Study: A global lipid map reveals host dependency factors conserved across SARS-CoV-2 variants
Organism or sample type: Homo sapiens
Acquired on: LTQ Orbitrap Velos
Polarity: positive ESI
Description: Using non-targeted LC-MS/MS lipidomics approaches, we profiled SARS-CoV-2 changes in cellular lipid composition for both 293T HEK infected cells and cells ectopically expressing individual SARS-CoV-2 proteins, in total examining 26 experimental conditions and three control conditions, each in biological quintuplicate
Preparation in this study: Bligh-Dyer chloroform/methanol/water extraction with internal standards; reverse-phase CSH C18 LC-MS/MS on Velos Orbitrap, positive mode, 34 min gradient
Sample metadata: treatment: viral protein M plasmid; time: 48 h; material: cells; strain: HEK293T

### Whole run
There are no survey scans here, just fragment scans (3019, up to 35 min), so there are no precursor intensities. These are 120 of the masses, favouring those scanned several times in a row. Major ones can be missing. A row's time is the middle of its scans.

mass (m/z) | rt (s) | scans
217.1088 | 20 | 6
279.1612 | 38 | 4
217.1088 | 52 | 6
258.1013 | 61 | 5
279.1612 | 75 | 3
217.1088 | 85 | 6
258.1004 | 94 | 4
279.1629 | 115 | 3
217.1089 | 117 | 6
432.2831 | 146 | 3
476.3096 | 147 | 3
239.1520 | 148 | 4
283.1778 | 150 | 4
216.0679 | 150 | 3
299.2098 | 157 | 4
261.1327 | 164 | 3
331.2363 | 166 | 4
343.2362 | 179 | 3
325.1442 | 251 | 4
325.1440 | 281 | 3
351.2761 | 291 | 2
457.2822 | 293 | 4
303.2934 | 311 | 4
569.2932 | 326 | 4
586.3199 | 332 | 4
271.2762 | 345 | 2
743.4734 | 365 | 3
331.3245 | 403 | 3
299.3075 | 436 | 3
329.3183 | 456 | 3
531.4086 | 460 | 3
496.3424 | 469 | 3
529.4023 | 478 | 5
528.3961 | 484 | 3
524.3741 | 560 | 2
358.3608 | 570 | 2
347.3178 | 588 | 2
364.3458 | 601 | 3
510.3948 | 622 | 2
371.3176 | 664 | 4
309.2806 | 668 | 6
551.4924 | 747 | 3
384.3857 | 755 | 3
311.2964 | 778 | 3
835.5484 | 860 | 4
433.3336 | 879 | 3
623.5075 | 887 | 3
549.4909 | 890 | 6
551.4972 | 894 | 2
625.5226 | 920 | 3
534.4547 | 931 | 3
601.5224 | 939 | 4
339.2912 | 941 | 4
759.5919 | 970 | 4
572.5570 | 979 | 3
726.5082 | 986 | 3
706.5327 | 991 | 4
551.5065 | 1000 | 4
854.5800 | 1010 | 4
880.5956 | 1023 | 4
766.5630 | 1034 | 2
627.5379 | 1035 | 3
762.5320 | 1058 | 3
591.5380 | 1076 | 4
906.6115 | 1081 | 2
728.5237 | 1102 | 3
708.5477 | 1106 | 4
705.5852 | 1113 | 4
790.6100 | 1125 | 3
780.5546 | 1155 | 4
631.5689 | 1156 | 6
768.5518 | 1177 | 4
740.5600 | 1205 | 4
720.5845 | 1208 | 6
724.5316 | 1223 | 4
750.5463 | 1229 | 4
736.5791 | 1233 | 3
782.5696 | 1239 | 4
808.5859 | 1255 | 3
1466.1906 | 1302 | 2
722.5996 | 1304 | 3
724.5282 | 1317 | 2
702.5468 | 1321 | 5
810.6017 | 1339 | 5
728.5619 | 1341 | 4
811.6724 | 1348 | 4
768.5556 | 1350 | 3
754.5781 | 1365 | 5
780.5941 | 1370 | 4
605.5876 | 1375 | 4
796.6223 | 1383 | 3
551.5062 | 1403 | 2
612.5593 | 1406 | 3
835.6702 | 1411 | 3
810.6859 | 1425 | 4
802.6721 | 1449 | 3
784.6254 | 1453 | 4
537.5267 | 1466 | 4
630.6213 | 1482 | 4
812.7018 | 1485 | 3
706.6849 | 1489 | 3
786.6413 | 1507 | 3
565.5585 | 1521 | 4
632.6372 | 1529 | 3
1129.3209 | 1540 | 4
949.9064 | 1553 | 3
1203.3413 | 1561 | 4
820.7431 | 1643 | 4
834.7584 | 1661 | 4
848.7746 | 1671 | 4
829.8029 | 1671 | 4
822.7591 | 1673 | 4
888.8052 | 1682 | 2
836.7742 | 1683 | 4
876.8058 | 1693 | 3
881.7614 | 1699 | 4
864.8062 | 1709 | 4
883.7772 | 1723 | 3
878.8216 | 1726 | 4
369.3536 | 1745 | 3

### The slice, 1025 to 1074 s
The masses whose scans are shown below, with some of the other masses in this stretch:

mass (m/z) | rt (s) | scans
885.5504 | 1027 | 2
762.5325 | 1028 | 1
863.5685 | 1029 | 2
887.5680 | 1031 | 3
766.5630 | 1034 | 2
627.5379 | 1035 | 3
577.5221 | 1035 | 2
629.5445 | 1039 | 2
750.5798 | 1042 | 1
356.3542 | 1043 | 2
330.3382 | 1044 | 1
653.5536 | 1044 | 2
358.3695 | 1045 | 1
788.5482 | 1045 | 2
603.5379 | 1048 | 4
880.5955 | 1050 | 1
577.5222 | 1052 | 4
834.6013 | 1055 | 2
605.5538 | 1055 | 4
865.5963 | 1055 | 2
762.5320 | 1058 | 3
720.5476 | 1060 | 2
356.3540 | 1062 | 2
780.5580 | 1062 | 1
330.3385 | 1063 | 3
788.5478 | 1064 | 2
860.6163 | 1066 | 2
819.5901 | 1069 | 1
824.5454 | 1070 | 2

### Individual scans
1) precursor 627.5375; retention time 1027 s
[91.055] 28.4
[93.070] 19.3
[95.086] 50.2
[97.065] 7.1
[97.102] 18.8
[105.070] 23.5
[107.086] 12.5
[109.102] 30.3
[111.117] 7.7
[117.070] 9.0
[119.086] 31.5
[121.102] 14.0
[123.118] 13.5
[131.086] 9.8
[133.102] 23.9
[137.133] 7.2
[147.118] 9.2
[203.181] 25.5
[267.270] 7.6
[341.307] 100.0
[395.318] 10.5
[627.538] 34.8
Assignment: Best ion formula, uncertain: C41H71O4+.
Assigned peaks: m/z 627.538 C41H71O4+ precursor; m/z 395.318 C24H43O4+; m/z 341.307 C21H41O3+; m/z 267.270 C18H35O+; m/z 203.181 C15H23+; m/z 147.118 C11H15+; m/z 137.133 C10H17+; m/z 133.102 C10H13+; m/z 131.086 C10H11+; m/z 123.118 C9H15+; m/z 121.102 C9H13+; m/z 119.086 C9H11+; m/z 117.070 C9H9+; m/z 111.117 C8H15+; m/z 109.102 C8H13+; m/z 107.086 C8H11+; m/z 105.070 C8H9+; m/z 97.102 C7H13+; m/z 97.065 C6H9O+; m/z 95.086 C7H11+; m/z 93.070 C7H9+; m/z 91.055 C7H7+

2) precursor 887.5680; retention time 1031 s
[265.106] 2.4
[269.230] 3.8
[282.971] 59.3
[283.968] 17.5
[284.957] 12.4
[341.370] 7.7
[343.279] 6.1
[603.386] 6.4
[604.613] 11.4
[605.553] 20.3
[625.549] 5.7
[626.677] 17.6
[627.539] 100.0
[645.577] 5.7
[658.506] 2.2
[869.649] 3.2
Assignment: Likely the lipid PI 38:4 (C47H83O13P, [M+H]+). Confidence 0.77.
Assigned peaks: m/z 627.539 C41H71O4+; m/z 605.553 C39H73O4+

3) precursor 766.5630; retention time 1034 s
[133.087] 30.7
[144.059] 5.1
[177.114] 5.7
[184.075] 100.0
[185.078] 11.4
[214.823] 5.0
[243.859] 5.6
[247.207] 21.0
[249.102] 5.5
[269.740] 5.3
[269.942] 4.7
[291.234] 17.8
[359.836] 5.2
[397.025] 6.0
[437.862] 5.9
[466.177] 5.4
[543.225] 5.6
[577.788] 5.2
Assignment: Best ion formula, uncertain: C40H81NO10P+. A better scan would help confirm this. Confidence 0.73.
Assigned peaks: m/z 291.234 C19H31O2+; m/z 247.207 C17H27O+; m/z 184.075 C5H15NO4P+

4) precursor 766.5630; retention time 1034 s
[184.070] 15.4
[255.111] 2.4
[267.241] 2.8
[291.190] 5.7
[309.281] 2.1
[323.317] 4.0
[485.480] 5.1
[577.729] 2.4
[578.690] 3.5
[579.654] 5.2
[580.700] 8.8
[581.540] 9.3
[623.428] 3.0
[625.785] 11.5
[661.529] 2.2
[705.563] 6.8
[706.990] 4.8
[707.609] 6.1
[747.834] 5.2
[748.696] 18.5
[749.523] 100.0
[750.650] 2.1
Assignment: Best ion formula, uncertain: C40H81NO10P+.

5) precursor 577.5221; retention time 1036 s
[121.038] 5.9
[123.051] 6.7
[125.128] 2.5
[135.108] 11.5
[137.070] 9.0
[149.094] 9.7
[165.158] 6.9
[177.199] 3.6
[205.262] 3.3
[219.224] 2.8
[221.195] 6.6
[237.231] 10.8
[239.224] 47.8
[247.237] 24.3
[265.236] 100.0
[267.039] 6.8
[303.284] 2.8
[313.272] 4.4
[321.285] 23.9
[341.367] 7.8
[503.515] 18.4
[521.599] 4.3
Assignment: Best ion formula, uncertain: C37H69O4+. A better scan would help confirm this. Much of the strong signal is not assigned to this ion.

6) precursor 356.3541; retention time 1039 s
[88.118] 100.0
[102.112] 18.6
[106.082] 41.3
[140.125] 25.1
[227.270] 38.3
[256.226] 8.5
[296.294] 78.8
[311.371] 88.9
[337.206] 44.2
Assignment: Best ion formula, uncertain: C22H46NO2+.

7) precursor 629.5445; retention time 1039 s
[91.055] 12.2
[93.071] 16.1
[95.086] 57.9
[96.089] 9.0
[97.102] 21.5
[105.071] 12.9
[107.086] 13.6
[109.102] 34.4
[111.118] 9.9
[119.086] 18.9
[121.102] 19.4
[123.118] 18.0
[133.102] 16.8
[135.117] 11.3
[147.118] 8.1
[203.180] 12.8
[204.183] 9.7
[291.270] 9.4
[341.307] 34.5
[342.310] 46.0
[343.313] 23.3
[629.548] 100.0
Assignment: Fragments with one fitting formula: 147.118 C11H15+, 135.117 C10H15+, 133.102 C10H13+, 123.118 C9H15+, 121.102 C9H13+, 119.086 C9H11+, 111.118 C8H15+, 109.102 C8H13+, 107.086 C8H11+, 105.071 C8H9+, 97.102 C7H13+, 95.086 C7H11+, 93.071 C7H9+, 91.055 C7H7+. Commonly read as 91.055 (benzyl or tropylium), though other structures fit.

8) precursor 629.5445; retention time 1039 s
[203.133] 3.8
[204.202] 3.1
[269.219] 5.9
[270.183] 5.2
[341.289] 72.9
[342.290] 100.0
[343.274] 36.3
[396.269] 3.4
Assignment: Best ion formula, uncertain: C41H71O4+. The selected precursor is its M+2 isotope peak.

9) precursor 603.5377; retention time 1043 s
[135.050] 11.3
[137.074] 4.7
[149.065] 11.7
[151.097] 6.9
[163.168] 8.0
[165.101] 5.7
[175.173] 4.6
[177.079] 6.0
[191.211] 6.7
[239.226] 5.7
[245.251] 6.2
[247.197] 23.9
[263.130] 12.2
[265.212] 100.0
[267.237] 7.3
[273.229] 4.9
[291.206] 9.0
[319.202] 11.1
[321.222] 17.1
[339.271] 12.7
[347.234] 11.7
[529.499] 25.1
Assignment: Best ion formula, uncertain: C39H71O4+. A better scan would help confirm this. Much of the strong signal is not assigned to this ion.

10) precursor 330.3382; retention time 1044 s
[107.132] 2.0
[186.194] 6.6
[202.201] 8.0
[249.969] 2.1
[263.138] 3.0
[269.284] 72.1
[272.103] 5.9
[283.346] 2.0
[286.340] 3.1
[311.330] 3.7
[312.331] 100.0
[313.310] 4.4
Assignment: Best ion formula, uncertain: C20H44NO2+. A better scan would help confirm this.

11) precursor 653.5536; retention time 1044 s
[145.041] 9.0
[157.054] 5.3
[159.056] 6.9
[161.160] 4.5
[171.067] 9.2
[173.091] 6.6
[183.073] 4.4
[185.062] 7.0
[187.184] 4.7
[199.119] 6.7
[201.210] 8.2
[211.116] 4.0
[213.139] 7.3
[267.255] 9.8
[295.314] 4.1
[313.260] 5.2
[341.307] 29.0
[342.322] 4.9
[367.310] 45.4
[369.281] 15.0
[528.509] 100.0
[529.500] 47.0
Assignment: Composition C43H73O4+; not identified further. A better scan would help confirm this.

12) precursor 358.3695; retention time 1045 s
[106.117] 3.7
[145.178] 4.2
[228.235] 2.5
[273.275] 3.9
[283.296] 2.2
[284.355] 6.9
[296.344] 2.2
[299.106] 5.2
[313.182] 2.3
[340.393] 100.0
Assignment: Best ion formula, uncertain: C22H48NO2+. Much of the strong signal is not assigned to this ion.

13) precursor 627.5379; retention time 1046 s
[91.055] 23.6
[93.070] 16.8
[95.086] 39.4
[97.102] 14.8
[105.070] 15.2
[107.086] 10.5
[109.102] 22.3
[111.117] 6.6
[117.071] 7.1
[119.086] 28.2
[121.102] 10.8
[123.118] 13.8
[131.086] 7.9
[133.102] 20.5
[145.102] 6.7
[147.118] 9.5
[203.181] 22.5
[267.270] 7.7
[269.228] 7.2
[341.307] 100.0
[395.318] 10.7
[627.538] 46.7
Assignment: Best ion formula, uncertain: C41H71O4+.
Assigned peaks: m/z 627.538 C41H71O4+ precursor; m/z 395.318 C24H43O4+; m/z 341.307 C21H41O3+; m/z 269.228 C20H29+; m/z 267.270 C18H35O+; m/z 203.181 C15H23+; m/z 147.118 C11H15+; m/z 145.102 C11H13+; m/z 133.102 C10H13+; m/z 131.086 C10H11+; m/z 123.118 C9H15+; m/z 121.102 C9H13+; m/z 119.086 C9H11+; m/z 117.071 C9H9+; m/z 111.117 C8H15+; m/z 109.102 C8H13+; m/z 107.086 C8H11+; m/z 105.070 C8H9+; m/z 97.102 C7H13+; m/z 95.086 C7H11+; m/z 93.070 C7H9+; m/z 91.055 C7H7+

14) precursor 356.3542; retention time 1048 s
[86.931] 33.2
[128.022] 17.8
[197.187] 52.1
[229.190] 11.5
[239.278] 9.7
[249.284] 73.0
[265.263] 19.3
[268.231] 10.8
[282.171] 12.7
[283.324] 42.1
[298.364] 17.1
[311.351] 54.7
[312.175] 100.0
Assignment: Composition C22H46NO2+; not identified further. Much of the strong signal is not assigned to this ion.

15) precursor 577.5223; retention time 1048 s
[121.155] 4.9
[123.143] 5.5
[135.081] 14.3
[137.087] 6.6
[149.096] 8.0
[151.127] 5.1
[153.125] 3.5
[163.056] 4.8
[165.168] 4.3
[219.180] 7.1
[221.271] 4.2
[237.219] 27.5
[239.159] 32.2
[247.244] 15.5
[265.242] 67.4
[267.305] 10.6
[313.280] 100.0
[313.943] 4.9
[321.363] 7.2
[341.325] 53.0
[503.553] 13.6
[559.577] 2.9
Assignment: Best ion formula, uncertain: C37H69O4+. Much of the strong signal is not assigned to this ion.

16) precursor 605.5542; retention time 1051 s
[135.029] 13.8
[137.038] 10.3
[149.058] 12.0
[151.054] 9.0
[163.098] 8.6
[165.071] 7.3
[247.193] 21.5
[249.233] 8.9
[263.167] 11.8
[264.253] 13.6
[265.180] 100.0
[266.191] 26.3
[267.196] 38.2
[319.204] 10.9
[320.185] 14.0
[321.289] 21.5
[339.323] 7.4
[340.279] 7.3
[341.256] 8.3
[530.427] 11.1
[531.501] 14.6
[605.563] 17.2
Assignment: Composition C39H73O4+; not identified further. A better scan would help confirm this.

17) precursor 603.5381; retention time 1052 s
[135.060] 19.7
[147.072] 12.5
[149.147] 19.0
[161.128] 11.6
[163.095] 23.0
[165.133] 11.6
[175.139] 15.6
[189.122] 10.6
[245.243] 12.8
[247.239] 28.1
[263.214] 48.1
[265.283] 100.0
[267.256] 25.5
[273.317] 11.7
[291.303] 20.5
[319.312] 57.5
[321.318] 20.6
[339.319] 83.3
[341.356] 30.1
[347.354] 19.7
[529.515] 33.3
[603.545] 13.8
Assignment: Composition C39H71O4+; not identified further. A better scan would help confirm this. Much of the strong signal is not assigned to this ion.

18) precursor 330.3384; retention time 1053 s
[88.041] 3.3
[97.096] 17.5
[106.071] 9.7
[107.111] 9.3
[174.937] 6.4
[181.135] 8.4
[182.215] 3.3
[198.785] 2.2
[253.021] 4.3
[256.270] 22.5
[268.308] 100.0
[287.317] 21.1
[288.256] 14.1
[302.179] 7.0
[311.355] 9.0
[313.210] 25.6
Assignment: Best ion formula, uncertain: C20H44NO2+. Much of the strong signal is not assigned to this ion.

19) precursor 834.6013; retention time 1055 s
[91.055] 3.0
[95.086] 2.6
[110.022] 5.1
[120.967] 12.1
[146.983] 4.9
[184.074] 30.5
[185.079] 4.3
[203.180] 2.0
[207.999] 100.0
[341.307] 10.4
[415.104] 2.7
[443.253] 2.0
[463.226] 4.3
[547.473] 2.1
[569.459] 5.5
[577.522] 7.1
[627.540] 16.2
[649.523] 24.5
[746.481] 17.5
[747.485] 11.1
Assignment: Best ion formula, uncertain: C48H85NO8P+.

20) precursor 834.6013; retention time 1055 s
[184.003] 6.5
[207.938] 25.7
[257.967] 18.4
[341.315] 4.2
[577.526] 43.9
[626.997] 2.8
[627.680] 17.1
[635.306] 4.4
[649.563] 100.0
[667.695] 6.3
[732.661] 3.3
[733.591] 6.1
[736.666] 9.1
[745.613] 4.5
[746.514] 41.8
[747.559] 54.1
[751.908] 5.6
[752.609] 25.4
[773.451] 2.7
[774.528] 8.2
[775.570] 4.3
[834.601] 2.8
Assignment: Best ion formula, uncertain: C48H85NO8P+. A better scan would help confirm this.

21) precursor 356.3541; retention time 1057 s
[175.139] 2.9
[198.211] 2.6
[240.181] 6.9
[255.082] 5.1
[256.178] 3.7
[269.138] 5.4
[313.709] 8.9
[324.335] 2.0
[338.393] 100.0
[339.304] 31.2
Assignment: Composition C22H46NO2+; not identified further. Much of the strong signal is not assigned to this ion.

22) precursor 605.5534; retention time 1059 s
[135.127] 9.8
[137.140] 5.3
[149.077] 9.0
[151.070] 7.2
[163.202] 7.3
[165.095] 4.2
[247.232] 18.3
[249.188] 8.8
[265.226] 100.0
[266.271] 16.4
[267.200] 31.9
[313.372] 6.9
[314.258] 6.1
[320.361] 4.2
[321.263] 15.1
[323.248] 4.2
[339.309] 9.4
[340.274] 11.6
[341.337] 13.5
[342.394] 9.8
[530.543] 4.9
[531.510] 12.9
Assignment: Composition C39H73O4+; not identified further. A better scan would help confirm this. Much of the strong signal is not assigned to this ion.

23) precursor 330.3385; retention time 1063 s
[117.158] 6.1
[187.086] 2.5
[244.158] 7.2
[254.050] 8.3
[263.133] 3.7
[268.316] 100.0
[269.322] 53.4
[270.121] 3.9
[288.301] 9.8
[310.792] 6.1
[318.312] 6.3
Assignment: Composition C20H44NO2+; not identified further. Much of the strong signal is not assigned to this ion.

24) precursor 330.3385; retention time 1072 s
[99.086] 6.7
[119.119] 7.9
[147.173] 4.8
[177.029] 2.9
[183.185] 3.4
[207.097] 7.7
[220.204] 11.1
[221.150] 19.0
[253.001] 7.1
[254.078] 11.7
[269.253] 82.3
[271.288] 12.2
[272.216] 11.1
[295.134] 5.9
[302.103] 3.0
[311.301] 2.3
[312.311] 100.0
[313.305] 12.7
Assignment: Best ion formula, uncertain: C20H44NO2+. Much of the strong signal is not assigned to this ion.

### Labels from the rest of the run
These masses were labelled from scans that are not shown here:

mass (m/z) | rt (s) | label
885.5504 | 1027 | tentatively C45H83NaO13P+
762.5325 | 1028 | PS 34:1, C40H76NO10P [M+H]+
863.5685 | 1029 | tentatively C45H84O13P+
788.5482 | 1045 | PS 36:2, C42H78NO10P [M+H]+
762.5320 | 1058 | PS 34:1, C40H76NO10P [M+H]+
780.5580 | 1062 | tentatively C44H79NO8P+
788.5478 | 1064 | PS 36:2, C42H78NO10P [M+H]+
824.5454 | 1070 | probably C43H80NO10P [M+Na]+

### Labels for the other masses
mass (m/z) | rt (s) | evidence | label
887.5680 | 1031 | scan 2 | likely PI 38:4, C47H83O13P [M+H]+
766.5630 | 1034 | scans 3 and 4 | tentatively C40H81NO10P+
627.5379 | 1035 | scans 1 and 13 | tentatively C41H71O4+
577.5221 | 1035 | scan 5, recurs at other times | tentatively C37H69O4+ (the spectrum may be mixed) (perhaps background, or a peak's tail)
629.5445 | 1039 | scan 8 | perhaps an isotope peak of C41H71O4+
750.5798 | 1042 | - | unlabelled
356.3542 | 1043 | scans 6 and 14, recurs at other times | tentatively C22H46NO2+ (perhaps background, or a peak's tail)
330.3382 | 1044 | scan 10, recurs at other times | tentatively C20H44NO2+ (perhaps background, or a peak's tail)
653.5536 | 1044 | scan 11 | probably C43H73O4+
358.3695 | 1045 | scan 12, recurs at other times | tentatively C22H48NO2+ (the spectrum may be mixed) (perhaps background, or a peak's tail)
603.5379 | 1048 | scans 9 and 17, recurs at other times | tentatively C39H71O4+ (the spectrum may be mixed) (perhaps background, or a peak's tail)
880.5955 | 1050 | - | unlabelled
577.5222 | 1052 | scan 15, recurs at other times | tentatively C37H69O4+ (the spectrum may be mixed) (perhaps background, or a peak's tail)
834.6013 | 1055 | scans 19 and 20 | tentatively C48H85NO8P+
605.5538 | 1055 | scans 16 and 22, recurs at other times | probably C39H73O4+ (perhaps background, or a peak's tail)
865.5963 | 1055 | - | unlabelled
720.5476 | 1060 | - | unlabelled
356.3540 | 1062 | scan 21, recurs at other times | probably C22H46NO2+ (the spectrum may be mixed) (perhaps background, or a peak's tail)
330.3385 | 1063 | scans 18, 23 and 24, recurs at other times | tentatively C20H44NO2+ (the spectrum may be mixed) (perhaps background, or a peak's tail)
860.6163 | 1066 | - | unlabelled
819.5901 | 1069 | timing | probably [M+NH4]+ of the molecule that gives 824.5454 (C43H80NO10P)

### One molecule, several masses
- At 1070 s, 2 masses probably come from one molecule, C43H80NO10P: 824.5454 [M+Na]+ and 819.5901 [M+NH4]+.